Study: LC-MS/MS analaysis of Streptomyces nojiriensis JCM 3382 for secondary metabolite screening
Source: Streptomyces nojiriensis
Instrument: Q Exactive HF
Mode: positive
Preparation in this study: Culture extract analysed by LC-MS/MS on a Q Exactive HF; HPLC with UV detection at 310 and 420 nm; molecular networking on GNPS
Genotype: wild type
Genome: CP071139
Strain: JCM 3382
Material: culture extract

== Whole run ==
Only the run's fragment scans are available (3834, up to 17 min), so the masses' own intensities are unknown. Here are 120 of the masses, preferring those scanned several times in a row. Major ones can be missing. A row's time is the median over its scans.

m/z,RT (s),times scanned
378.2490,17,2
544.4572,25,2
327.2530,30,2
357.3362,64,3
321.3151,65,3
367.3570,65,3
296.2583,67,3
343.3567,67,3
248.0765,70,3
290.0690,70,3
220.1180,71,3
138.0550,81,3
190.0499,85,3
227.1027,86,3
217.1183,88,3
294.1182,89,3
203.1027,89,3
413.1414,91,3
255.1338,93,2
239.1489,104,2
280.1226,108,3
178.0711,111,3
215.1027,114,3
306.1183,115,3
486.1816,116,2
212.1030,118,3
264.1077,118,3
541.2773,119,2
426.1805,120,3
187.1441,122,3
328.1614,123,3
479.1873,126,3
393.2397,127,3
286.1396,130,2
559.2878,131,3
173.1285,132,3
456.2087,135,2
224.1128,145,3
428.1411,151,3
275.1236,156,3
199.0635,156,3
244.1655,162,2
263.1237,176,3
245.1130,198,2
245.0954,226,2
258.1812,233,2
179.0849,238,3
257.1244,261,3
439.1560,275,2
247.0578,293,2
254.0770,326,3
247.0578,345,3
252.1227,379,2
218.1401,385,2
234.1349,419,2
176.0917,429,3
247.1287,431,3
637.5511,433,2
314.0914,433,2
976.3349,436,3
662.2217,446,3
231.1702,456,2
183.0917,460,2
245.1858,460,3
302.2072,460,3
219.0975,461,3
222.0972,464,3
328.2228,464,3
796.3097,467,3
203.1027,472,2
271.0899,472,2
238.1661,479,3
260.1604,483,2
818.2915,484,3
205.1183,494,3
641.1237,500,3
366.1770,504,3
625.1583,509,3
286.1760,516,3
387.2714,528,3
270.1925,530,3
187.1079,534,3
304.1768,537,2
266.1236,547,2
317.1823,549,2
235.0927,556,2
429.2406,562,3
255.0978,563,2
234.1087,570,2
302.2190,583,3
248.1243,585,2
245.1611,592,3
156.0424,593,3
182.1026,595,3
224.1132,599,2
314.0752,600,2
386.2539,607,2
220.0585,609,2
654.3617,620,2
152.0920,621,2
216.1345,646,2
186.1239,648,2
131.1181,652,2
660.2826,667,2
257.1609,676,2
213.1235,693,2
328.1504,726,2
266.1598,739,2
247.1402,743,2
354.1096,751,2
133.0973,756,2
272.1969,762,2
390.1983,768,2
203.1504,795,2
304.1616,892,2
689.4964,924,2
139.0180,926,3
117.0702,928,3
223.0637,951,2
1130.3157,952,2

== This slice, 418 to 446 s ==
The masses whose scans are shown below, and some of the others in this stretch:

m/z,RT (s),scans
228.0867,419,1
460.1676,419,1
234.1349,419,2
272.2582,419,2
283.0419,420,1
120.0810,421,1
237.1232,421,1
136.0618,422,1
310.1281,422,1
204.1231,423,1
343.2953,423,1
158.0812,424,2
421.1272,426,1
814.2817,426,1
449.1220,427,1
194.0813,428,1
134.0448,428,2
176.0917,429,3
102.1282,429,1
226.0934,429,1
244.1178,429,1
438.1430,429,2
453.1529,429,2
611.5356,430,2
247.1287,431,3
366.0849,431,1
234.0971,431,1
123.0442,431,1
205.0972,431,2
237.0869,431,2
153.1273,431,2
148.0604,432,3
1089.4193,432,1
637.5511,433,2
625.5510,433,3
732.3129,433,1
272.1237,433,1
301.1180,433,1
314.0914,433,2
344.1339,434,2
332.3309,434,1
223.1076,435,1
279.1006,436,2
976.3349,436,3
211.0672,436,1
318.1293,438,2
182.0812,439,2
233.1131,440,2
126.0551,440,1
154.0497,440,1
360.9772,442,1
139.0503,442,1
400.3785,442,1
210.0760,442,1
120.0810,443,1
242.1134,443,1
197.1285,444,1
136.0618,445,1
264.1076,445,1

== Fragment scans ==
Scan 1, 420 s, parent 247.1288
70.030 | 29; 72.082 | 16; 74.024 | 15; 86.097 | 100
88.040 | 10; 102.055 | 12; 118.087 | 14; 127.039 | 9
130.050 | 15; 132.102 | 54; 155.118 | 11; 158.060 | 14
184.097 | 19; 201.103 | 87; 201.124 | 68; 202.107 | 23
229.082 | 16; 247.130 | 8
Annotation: C10H19N2O5+; most likely C10H18N2O5 as [M+H]+. No structure assigned.
Peaks:
  m/z 70.030 C3H4NO+
  m/z 72.082 C4H10N+
  m/z 74.024 C2H4NO2+
  m/z 86.097 C5H12N+
  m/z 88.040 C3H6NO2+
  m/z 102.055 C4H8NO2+
  m/z 118.087 C5H12NO2+
  m/z 127.039 C6H7O3+
  m/z 130.050 C5H8NO3+
  m/z 132.102 C6H14NO2+
  m/z 155.118 C8H15N2O+ loss of C2H4O4
  m/z 158.060 C10H8NO+
  m/z 184.097 C9H14NO3+ loss of CH5NO2
  m/z 201.124 C9H17N2O3+ loss of CH2O2
  m/z 247.130 C10H19N2O5+ (precursor)

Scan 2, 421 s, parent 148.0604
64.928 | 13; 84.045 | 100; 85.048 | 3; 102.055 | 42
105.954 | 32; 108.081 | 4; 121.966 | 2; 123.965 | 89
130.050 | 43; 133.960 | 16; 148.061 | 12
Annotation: C5H9NO4, seen as [M+H]+; assigned to glutamic acid, NC(CCC(=O)O)C(=O)O. Class: Carboxylic acids and derivatives.
Peaks:
  m/z 84.045 C4H6NO+ loss of CH2O2 + H2O
  m/z 102.055 C4H8NO2+ loss of CH2O2
  m/z 130.050 C5H8NO3+ loss of H2O
  m/z 148.061 C5H10NO4+ (precursor)
Ranked candidates for C5H9NO4 [M+H]+:
  glutamic acid, NC(CCC(=O)O)C(=O)O, p=0.94
  not listed, p=0.06

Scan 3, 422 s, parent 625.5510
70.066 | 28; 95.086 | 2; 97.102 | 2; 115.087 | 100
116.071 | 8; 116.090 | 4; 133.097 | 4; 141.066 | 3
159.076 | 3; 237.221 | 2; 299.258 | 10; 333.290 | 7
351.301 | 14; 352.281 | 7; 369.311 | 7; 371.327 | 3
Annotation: Tentatively CCCCCCCCCCCCCCCC(=O)OC(CCCCCCCCCCCCC)CC(=O)NC(CCCN)C(=O)O or a related isomer (C37H72N2O5, [M+H]+).
Peaks:
  m/z 70.066 C4H8N+
  m/z 115.087 C5H11N2O+
  m/z 116.071 C5H10NO2+
  m/z 299.258 C18H35O3+
  m/z 333.290 C21H37N2O+
  m/z 351.301 C21H39N2O2+
  m/z 369.311 C21H41N2O3+
Ranked candidates for C37H72N2O5 [M+H]+:
  CCCCCCCCCCCCCCCC(=O)OC(CCCCCCCCCCCCC)CC(=O)NC(CCCN)C(=O)O, p=0.42
  CCCCCCCCCCCCCCCC(=O)OC(CCCCCCCC)CCCCCCC(=O)NC(CCCN)C(=O)O, p=0.04
  not listed, p=0.54

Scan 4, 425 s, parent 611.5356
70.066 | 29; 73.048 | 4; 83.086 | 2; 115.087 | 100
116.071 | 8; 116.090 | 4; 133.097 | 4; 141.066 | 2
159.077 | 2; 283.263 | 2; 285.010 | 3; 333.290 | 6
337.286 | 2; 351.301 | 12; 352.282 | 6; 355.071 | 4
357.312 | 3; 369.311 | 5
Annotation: C36H71N2O5+; most likely C36H70N2O5 as [M+H]+. No structure assigned. Class: Carboxylic acids and derivatives.
Peaks:
  m/z 70.066 C4H8N+
  m/z 115.087 C5H11N2O+
  m/z 116.071 C5H10NO2+
  m/z 333.290 C21H37N2O+
  m/z 351.301 C21H39N2O2+
Ranked candidates for C36H70N2O5 [M+H]+:
  CCCCCCCCCCCCCC(CC(=O)NC(CCCN)C(=O)O)OC(=O)CCCCCCCCCCCC(C)C (in silico), p=0.08
  CC(C)CCCCCCCCCCCC(=O)OC(CCCCCCCCCCC(C)C)CC(=O)NC(CCCN)C(=O)O (in silico), p=0.03
  not listed, p=0.89

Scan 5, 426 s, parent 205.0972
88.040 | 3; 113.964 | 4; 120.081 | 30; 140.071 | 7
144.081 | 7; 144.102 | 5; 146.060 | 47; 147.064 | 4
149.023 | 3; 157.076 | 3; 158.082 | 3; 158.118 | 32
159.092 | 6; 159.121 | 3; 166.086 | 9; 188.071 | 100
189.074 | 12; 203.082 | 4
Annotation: C11H13N2O2+; most likely C11H12N2O2 as [M+H]+. No structure assigned.
Peaks:
  m/z 120.081 C8H10N+ loss of C3H3NO2
  m/z 140.071 C7H10NO2+ loss of C4H3N
  m/z 144.081 C10H10N+ loss of CH3NO2
  m/z 146.060 C9H8NO+ loss of C2H5NO
  m/z 159.092 C10H11N2+ loss of CH2O2
  m/z 166.086 C9H12NO2+ loss of C2HN
  m/z 188.071 C11H10NO2+ loss of NH3
Ranked candidates for C11H12N2O2 [M+H]+:
  Tryptophan, NC(Cc1c[nH]c2ccccc12)C(=O)O, p=0.26
  not listed, p=0.74

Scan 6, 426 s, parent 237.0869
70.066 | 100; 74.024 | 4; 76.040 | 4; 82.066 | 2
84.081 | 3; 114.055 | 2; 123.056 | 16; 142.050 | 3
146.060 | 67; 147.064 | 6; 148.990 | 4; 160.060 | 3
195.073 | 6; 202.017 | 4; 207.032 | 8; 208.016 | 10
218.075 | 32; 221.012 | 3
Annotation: Tentative composition C11H13N2O4+.
Peaks:
  m/z 70.066 C4H8N+
  m/z 76.040 C2H6NO2+
  m/z 123.056 C6H7N2O+
  m/z 146.060 C9H8NO+ loss of C2H5NO3

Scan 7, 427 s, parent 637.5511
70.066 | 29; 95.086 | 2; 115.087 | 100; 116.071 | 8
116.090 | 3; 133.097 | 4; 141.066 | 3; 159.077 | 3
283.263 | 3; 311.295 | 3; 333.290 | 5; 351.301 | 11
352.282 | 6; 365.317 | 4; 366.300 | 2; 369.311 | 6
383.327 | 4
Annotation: C38H73N2O5+; most likely C38H72N2O5 as [M+H]+. No structure assigned. Class: Carboxylic acids and derivatives.
Peaks:
  m/z 70.066 C4H8N+
  m/z 115.087 C5H11N2O+
  m/z 116.071 C5H10NO2+
  m/z 133.097 C5H13N2O2+
  m/z 333.290 C21H37N2O+
  m/z 351.301 C21H39N2O2+
  m/z 365.317 C22H41N2O2+
  m/z 369.311 C21H41N2O3+
  m/z 383.327 C22H43N2O3+
Ranked candidates for C38H72N2O5 [M+H]+:
  CCCCCCCCC=CCCCCCCCC(=O)OC(CCCCCCC)CCCCCCC(=O)NC(CCCN)C(=O)O, p=0.12
  CCCCCCC=CCCCCCCCC(=O)OC(CCCCCCCC)CCCCCCCC(=O)NC(CCCN)C(=O)O, p=0.04
  CCCCCCCCC=CCCCCCCCC(=O)OC(CCCCCCCCCCCC)CC(=O)NC(CCCN)C(=O)O (in silico), p=0.04
  CCCCCCCCC=CCCCCCCCCCC(=O)OC(CCCCCC)CCCCCC(=O)NC(CCCN)C(=O)O, p=0.03
  not listed, p=0.77

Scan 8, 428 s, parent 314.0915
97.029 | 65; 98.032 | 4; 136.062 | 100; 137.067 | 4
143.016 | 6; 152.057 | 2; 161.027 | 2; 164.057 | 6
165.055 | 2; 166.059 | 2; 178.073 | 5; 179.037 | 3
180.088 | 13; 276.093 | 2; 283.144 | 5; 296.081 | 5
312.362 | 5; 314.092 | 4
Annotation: C11H16N5O4S+; most likely C11H15N5O4S as [M+H]+. No structure assigned. Class: 5'-deoxyribonucleosides.
Peaks:
  m/z 97.029 C5H5O2+
  m/z 136.062 C5H6N5+
  m/z 143.016 C6H7O2S+
  m/z 164.057 C6H6N5O+
  m/z 178.073 C7H8N5O+
  m/z 180.088 C7H10N5O+
  m/z 314.092 C11H16N5O4S+ (precursor)

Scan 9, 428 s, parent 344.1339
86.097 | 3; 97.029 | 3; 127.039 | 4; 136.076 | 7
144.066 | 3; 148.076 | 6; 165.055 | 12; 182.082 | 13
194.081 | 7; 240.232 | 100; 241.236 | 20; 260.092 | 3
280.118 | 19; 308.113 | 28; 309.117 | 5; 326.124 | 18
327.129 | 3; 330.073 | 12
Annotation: C15H22NO8+; most likely C15H21NO8 as [M+H]+. No structure assigned. Some main peaks are unassigned, so the spectrum may be mixed.

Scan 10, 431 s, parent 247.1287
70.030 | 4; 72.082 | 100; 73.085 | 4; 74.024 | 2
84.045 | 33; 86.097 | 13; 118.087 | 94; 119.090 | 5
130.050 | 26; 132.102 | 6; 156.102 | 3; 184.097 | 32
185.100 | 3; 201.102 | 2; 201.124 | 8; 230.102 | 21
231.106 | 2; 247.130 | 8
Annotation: [M+H]+ of C10H18N2O5; best candidate, uncertain: gamma-glutamylvaline, CC(C)C(NC(=O)CCC(N)C(=O)O)C(=O)O. Class: Carboxylic acids and derivatives.
Peaks:
  m/z 70.030 C3H4NO+
  m/z 72.082 C4H10N+
  m/z 84.045 C4H6NO+
  m/z 86.097 C5H12N+
  m/z 118.087 C5H12NO2+
  m/z 130.050 C5H8NO3+
  m/z 132.102 C6H14NO2+
  m/z 184.097 C9H14NO3+ loss of CH5NO2
  m/z 201.124 C9H17N2O3+ loss of CH2O2
  m/z 230.102 C10H16NO5+ loss of NH3
  m/z 247.130 C10H19N2O5+ (precursor)
Ranked candidates for C10H18N2O5 [M+H]+:
  gamma-glutamylvaline, CC(C)C(NC(=O)CCC(N)C(=O)O)C(=O)O, p=0.70
  2-amino-5-[[(1S)-1-carboxybutyl]amino]-5-oxopentanoic acid, CCCC(NC(=O)CCC(N)C(=O)O)C(=O)O, p=0.04
  not listed, p=0.26

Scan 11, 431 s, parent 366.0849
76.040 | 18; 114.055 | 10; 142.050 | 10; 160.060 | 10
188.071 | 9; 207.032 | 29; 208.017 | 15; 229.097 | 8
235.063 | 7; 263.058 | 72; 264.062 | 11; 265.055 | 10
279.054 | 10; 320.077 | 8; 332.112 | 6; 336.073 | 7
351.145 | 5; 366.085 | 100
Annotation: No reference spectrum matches. No confident formula. By mass alone: 142.050 C6H8NO3+, 114.055 C5H8NO2+.

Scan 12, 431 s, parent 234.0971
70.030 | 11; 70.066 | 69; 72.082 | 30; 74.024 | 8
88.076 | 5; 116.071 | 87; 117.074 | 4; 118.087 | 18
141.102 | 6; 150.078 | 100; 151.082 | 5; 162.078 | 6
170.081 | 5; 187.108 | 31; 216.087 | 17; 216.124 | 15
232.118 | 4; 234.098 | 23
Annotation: C9H16NO6+; most likely C9H15NO6 as [M+H]+. No structure assigned. Class: Carboxylic acids and derivatives.
Peaks:
  m/z 70.030 C3H4NO+
  m/z 70.066 C4H8N+
  m/z 72.082 C4H10N+
  m/z 74.024 C2H4NO2+
  m/z 88.076 C4H10NO+
  m/z 116.071 C5H10NO2+
  m/z 118.087 C5H12NO2+
  m/z 162.078 C6H12NO4+ loss of C3H4O2
  m/z 170.081 C8H12NO3+ loss of CH2O2 + H2O
  m/z 216.087 C9H14NO5+ loss of H2O
  m/z 234.098 C9H16NO6+ (precursor)
Ranked candidates for C9H15NO6 [M+H]+:
  3-[bis(2-carboxyethyl)amino]propanoic acid, O=C(O)CCN(CCC(=O)O)CCC(=O)O, p=0.21
  not listed, p=0.79

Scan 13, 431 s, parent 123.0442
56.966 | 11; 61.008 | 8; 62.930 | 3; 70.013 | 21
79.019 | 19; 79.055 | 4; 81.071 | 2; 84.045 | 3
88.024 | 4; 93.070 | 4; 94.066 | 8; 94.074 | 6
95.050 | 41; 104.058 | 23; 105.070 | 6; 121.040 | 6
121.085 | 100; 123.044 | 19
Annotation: Composition C7H7O2+; not identified further. Possibly formed in the source. Some main peaks are unassigned, so the spectrum may be mixed.

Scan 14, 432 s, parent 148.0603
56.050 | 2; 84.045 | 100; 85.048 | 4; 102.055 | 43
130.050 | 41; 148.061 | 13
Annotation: [M+H]+ of glutamic acid (C5H9NO4); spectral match. NC(CCC(=O)O)C(=O)O No standard was run, so an isomer is possible. Belongs to Organic acids and derivatives > Carboxylic acids and derivatives.
Peaks:
  m/z 56.050 C3H6N+ loss of C2H4O4
  m/z 84.045 C4H6NO+ loss of CH2O2 + H2O
  m/z 102.055 C4H8NO2+ loss of CH2O2
  m/z 130.050 C5H8NO3+ loss of H2O
  m/z 148.061 C5H10NO4+ (precursor)

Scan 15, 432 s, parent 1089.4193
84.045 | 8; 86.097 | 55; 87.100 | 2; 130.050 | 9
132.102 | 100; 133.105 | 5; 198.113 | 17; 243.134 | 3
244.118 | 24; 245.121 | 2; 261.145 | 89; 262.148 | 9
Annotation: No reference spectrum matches. No confident formula. By mass alone: 132.102 C6H14NO2+, 130.050 C5H8NO3+, 86.097 C5H12N+, 84.045 C4H6NO+. Commonly read as 86.097 (leucine or isoleucine immonium), though other structures fit.

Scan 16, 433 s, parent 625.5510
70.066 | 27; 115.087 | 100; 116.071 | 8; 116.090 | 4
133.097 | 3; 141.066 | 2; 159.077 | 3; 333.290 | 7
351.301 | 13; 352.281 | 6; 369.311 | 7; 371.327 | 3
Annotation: Tentatively CCCCCCCCCCCCCCCC(=O)OC(CCCCCCCCCCCCC)CC(=O)NC(CCCN)C(=O)O or a related isomer (C37H72N2O5, [M+H]+). Class: Carboxylic acids and derivatives.
Peaks:
  m/z 70.066 C4H8N+
  m/z 115.087 C5H11N2O+
  m/z 116.071 C5H10NO2+
  m/z 351.301 C21H39N2O2+
Ranked candidates for C37H72N2O5 [M+H]+:
  CCCCCCCCCCCCCCCC(=O)OC(CCCCCCCCCCCCC)CC(=O)NC(CCCN)C(=O)O, p=0.42
  CCCCCCCCCCCCCCCC(=O)OC(CCCCCCCC)CCCCCCC(=O)NC(CCCN)C(=O)O, p=0.04
  not listed, p=0.54

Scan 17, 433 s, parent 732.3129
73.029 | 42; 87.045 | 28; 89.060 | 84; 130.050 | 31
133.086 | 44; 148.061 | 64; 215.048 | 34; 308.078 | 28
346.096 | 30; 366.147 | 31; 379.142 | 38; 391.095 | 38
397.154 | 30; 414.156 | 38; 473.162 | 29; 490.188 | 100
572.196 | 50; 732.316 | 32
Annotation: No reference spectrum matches. No confident formula. By mass alone: 148.061 C5H10NO4+, 133.086 C6H13O3+, 89.060 C4H9O2+. Commonly read as 133.086 (polyethylene glycol unit), 89.060 (polyethylene glycol unit), though other structures fit.

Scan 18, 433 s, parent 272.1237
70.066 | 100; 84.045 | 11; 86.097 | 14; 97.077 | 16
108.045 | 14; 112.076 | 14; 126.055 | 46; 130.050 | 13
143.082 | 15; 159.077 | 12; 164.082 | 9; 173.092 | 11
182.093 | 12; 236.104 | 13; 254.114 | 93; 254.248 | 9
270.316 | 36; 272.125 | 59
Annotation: Tentative composition C11H18N3O5+.
Peaks:
  m/z 70.066 C4H8N+
  m/z 84.045 C4H6NO+
  m/z 86.097 C5H12N+
  m/z 97.077 C5H9N2+
  m/z 108.045 C6H6NO+
  m/z 112.076 C6H10NO+
  m/z 126.055 C6H8NO2+
  m/z 130.050 C5H8NO3+
  m/z 143.082 C6H11N2O2+
  m/z 159.077 C6H11N2O3+
  m/z 164.082 C8H10N3O+
  m/z 173.092 C7H13N2O3+ loss of C4H5NO2
  m/z 182.093 C8H12N3O2+ loss of C3H6O3
  m/z 236.104 C11H14N3O3+ loss of 2 H2O
  m/z 254.114 C11H16N3O4+ loss of H2O
  m/z 272.125 C11H18N3O5+ (precursor)

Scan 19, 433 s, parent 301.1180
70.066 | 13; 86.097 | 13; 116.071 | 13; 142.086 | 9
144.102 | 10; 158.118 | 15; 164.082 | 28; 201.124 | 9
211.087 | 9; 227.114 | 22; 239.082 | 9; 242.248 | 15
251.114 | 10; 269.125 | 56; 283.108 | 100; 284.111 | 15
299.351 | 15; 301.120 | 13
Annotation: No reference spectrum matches. No confident formula. Neutral losses: H2O to 283.108. By mass alone: 158.118 C8H16NO2+, 144.102 C7H14NO2+, 142.086 C7H12NO2+, 116.071 C5H10NO2+, 86.097 C5H12N+.

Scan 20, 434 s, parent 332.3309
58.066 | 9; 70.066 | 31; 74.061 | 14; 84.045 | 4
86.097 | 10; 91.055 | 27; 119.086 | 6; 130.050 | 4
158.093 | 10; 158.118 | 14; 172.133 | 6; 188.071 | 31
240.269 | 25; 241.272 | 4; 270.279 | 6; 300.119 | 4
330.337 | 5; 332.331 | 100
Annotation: Tentative composition C23H42N+.

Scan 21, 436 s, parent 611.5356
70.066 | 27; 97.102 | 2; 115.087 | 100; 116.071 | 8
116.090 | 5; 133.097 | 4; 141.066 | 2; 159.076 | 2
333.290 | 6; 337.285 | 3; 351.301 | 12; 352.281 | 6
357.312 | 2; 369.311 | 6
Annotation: C36H71N2O5+; most likely C36H70N2O5 as [M+H]+. No structure assigned. Class: Carboxylic acids and derivatives.
Peaks:
  m/z 70.066 C4H8N+
  m/z 115.087 C5H11N2O+
  m/z 116.071 C5H10NO2+
  m/z 351.301 C21H39N2O2+
Ranked candidates for C36H70N2O5 [M+H]+:
  CCCCCCCCCCCCCCCC(=O)OC(CCCCCCC)CCCCCCC(=O)NC(CCCN)C(=O)O, p=0.09
  CCCCCCCCCCCCCCCC(=O)OC(CCCCCCCCCCCC)CC(=O)NC(CCCN)C(=O)O (in silico), p=0.06
  not listed, p=0.85

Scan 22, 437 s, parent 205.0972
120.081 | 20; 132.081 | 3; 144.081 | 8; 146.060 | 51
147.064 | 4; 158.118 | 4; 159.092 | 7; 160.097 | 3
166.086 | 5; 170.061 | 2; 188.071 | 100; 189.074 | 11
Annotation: [M+H]+, C11H12N2O2, NC(Cc1c[nH]c2ccccc12)C(=O)O, Tryptophan [level 2] Could also be O=C(O)CNCc1c[nH]c2ccccc12. Class: Organoheterocyclic compounds / Indoles and derivatives.
Peaks:
  m/z 132.081 C9H10N+ loss of C2H3NO2
  m/z 144.081 C10H10N+ loss of CH3NO2
  m/z 146.060 C9H8NO+ loss of C2H5NO
  m/z 159.092 C10H11N2+ loss of CH2O2
  m/z 170.061 C11H8NO+ loss of H2O + NH3
  m/z 188.071 C11H10NO2+ loss of NH3

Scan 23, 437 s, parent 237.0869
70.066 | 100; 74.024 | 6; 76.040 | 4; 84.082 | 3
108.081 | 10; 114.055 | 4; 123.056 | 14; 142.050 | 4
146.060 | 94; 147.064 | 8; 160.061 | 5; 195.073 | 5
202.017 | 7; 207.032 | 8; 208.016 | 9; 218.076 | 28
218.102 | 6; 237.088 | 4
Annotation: Tentative composition C11H13N2O4+.
Peaks:
  m/z 70.066 C4H8N+
  m/z 74.024 C2H4NO2+
  m/z 76.040 C2H6NO2+
  m/z 108.081 C7H10N+
  m/z 123.056 C6H7N2O+
  m/z 142.050 C6H8NO3+ loss of C5H5NO
  m/z 146.060 C9H8NO+ loss of C2H5NO3
  m/z 160.061 C6H10NO4+ loss of C5H3N
  m/z 237.088 C11H13N2O4+ (precursor)

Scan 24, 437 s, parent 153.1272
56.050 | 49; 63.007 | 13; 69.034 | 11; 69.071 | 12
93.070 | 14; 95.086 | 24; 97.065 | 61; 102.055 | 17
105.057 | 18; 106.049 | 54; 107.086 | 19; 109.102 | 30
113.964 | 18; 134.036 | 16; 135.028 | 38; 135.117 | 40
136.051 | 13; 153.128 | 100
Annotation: Composition C10H17O+; not identified further.

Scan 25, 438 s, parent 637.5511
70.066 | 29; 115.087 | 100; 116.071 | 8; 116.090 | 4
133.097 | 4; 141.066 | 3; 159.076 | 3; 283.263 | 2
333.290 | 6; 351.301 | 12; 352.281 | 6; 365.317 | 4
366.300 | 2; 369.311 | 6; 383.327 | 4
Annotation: C38H73N2O5+; most likely C38H72N2O5 as [M+H]+. No structure assigned. Class: Carboxylic acids and derivatives.
Peaks:
  m/z 70.066 C4H8N+
  m/z 115.087 C5H11N2O+
  m/z 116.071 C5H10NO2+
  m/z 133.097 C5H13N2O2+
  m/z 333.290 C21H37N2O+
  m/z 351.301 C21H39N2O2+
  m/z 365.317 C22H41N2O2+
  m/z 369.311 C21H41N2O3+
Ranked candidates for C38H72N2O5 [M+H]+:
  CCCCCCCCC=CCCCCCCCC(=O)OC(CCCCCCC)CCCCCCC(=O)NC(CCCN)C(=O)O, p=0.12
  CCCCCCC=CCCCCCCCC(=O)OC(CCCCCCCC)CCCCCCCC(=O)NC(CCCN)C(=O)O, p=0.04
  CCCCCCCCC=CCCCCCCCC(=O)OC(CCCCCCCCCCCC)CC(=O)NC(CCCN)C(=O)O (in silico), p=0.04
  CCCCCCCCC=CCCCCCCCCCC(=O)OC(CCCCCC)CCCCCC(=O)NC(CCCN)C(=O)O, p=0.03
  not listed, p=0.77

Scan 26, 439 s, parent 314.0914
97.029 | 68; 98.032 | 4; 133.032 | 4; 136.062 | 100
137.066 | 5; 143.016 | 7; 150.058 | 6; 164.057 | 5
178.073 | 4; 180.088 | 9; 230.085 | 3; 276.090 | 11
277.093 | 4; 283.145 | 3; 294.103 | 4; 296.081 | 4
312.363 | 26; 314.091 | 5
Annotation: C11H16N5O4S+; most likely C11H15N5O4S as [M+H]+. No structure assigned. Class: 5'-deoxyribonucleosides.
Peaks:
  m/z 97.029 C5H5O2+
  m/z 136.062 C5H6N5+
  m/z 143.016 C6H7O2S+
  m/z 164.057 C6H6N5O+
  m/z 180.088 C7H10N5O+
  m/z 314.091 C11H16N5O4S+ (precursor)

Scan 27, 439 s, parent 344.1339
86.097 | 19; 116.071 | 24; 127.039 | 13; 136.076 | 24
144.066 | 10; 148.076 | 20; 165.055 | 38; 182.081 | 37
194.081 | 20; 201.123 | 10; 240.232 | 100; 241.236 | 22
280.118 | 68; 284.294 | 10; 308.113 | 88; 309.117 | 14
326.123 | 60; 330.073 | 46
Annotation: C15H22NO8+; most likely C15H21NO8 as [M+H]+. No structure assigned.
Peaks:
  m/z 86.097 C5H12N+
  m/z 116.071 C5H10NO2+
  m/z 127.039 C6H7O3+
  m/z 136.076 C8H10NO+
  m/z 144.066 C6H10NO3+
  m/z 148.076 C9H10NO+
  m/z 165.055 C9H9O3+
  m/z 182.081 C9H12NO3+
  m/z 194.081 C10H12NO3+
  m/z 280.118 C14H18NO5+ loss of CH2O2 + H2O
  m/z 308.113 C15H18NO6+ loss of 2 H2O
  m/z 326.123 C15H20NO7+ loss of H2O

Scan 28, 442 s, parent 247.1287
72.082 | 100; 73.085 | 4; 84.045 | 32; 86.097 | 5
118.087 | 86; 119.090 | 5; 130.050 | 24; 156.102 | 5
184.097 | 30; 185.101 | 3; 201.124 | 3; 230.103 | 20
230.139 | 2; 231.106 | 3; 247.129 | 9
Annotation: Likely gamma-glutamylvaline, CC(C)C(NC(=O)CCC(N)C(=O)O)C(=O)O (C10H18N2O5, [M+H]+). Class: Carboxylic acids and derivatives.
Peaks:
  m/z 72.082 C4H10N+ valine immonium
  m/z 84.045 C4H6NO+
  m/z 86.097 C5H12N+
  m/z 118.087 C5H12NO2+
  m/z 130.050 C5H8NO3+
  m/z 156.102 C8H14NO2+ loss of C2H5NO3
  m/z 184.097 C9H14NO3+ loss of CH5NO2
  m/z 230.103 C10H16NO5+ loss of NH3
  m/z 247.129 C10H19N2O5+ (precursor)
Ranked candidates for C10H18N2O5 [M+H]+:
  gamma-glutamylvaline, CC(C)C(NC(=O)CCC(N)C(=O)O)C(=O)O, p=0.70
  2-amino-5-[[(1S)-1-carboxybutyl]amino]-5-oxopentanoic acid, CCCC(NC(=O)CCC(N)C(=O)O)C(=O)O, p=0.04
  not listed, p=0.26

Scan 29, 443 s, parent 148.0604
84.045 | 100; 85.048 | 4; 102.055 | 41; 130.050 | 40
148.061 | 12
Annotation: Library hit: glutamic acid; C5H9NO4; [M+H]+; NC(CCC(=O)O)C(=O)O. Regioisomers cannot be ruled out by MS2.
Peaks:
  m/z 84.045 C4H6NO+ loss of CH2O2 + H2O
  m/z 102.055 C4H8NO2+ loss of CH2O2
  m/z 130.050 C5H8NO3+ loss of H2O
  m/z 148.061 C5H10NO4+ (precursor)

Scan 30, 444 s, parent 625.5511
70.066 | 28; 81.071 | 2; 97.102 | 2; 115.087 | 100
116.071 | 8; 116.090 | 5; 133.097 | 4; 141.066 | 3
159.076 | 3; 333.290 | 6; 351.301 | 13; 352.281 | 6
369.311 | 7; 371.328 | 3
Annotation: Tentatively CCCCCCCCCCCCCCCC(=O)OC(CCCCCCCCCCCCC)CC(=O)NC(CCCN)C(=O)O or a related isomer (C37H72N2O5, [M+H]+). Class: Carboxylic acids and derivatives.
Peaks:
  m/z 70.066 C4H8N+
  m/z 115.087 C5H11N2O+
  m/z 116.071 C5H10NO2+
  m/z 333.290 C21H37N2O+
  m/z 351.301 C21H39N2O2+
  m/z 369.311 C21H41N2O3+
Ranked candidates for C37H72N2O5 [M+H]+:
  CCCCCCCCCCCCCCCC(=O)OC(CCCCCCCCCCCCC)CC(=O)NC(CCCN)C(=O)O, p=0.42
  CCCCCCCCCCCCCCCC(=O)OC(CCCCCCCC)CCCCCCC(=O)NC(CCCN)C(=O)O, p=0.04
  not listed, p=0.54

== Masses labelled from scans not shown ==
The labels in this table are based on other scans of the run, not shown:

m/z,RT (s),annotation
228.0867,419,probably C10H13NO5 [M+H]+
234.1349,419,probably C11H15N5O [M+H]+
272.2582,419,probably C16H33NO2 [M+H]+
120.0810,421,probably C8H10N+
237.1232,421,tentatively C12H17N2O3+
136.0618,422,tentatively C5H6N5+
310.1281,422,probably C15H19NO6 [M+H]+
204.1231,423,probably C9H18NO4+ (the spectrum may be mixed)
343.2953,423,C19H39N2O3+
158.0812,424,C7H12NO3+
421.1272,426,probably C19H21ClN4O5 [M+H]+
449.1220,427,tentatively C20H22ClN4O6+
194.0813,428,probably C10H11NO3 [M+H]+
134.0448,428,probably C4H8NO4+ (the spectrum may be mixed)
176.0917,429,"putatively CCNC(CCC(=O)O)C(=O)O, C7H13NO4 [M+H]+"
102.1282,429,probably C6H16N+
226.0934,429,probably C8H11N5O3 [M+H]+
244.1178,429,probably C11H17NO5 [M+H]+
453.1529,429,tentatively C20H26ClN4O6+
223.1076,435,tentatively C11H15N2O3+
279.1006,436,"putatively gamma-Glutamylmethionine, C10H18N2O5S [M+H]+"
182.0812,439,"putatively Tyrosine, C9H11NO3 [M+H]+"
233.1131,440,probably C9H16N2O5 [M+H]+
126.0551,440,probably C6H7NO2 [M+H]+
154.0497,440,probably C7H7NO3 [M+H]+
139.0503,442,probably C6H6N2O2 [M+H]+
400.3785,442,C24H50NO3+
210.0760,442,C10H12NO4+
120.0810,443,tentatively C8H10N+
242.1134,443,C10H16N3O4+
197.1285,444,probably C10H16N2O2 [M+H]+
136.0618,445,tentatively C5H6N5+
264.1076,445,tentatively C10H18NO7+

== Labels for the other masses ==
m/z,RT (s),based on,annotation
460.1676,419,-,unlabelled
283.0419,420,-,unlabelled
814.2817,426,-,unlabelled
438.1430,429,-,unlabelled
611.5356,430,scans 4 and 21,probably C36H70N2O5 [M+H]+
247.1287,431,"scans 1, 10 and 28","likely gamma-glutamylvaline, C10H18N2O5 [M+H]+"
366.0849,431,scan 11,unlabelled
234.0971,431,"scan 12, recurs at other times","probably C9H15NO6 [M+H]+ (perhaps background, or a peak's tail)"
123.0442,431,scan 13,probably C7H7O2+ (the spectrum may be mixed)
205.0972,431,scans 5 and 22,"putatively Tryptophan or an isomer, C11H12N2O2 [M+H]+"
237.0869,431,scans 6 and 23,tentatively C11H13N2O4+
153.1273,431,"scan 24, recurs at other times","probably C10H17O+ (perhaps background, or a peak's tail)"
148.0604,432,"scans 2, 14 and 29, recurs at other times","glutamic acid, C5H9NO4 [M+H]+ (perhaps background, or a peak's tail)"
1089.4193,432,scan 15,unlabelled
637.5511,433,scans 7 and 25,probably C38H72N2O5 [M+H]+
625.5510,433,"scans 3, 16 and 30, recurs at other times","tentatively CCCCCCCCCCCCCCCC(=O)OC(CCCCCCCCCCCCC)CC(=O)NC(CCCN)C(=O)O or an isomer, C37H72N2O5 [M+H]+ (perhaps background, or a peak's tail)"
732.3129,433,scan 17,unlabelled
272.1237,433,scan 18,tentatively C11H18N3O5+
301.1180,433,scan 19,unlabelled
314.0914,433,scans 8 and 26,probably C11H15N5O4S [M+H]+
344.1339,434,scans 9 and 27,probably C15H21NO8 [M+H]+ (the spectrum may be mixed)
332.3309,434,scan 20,tentatively C23H42N+
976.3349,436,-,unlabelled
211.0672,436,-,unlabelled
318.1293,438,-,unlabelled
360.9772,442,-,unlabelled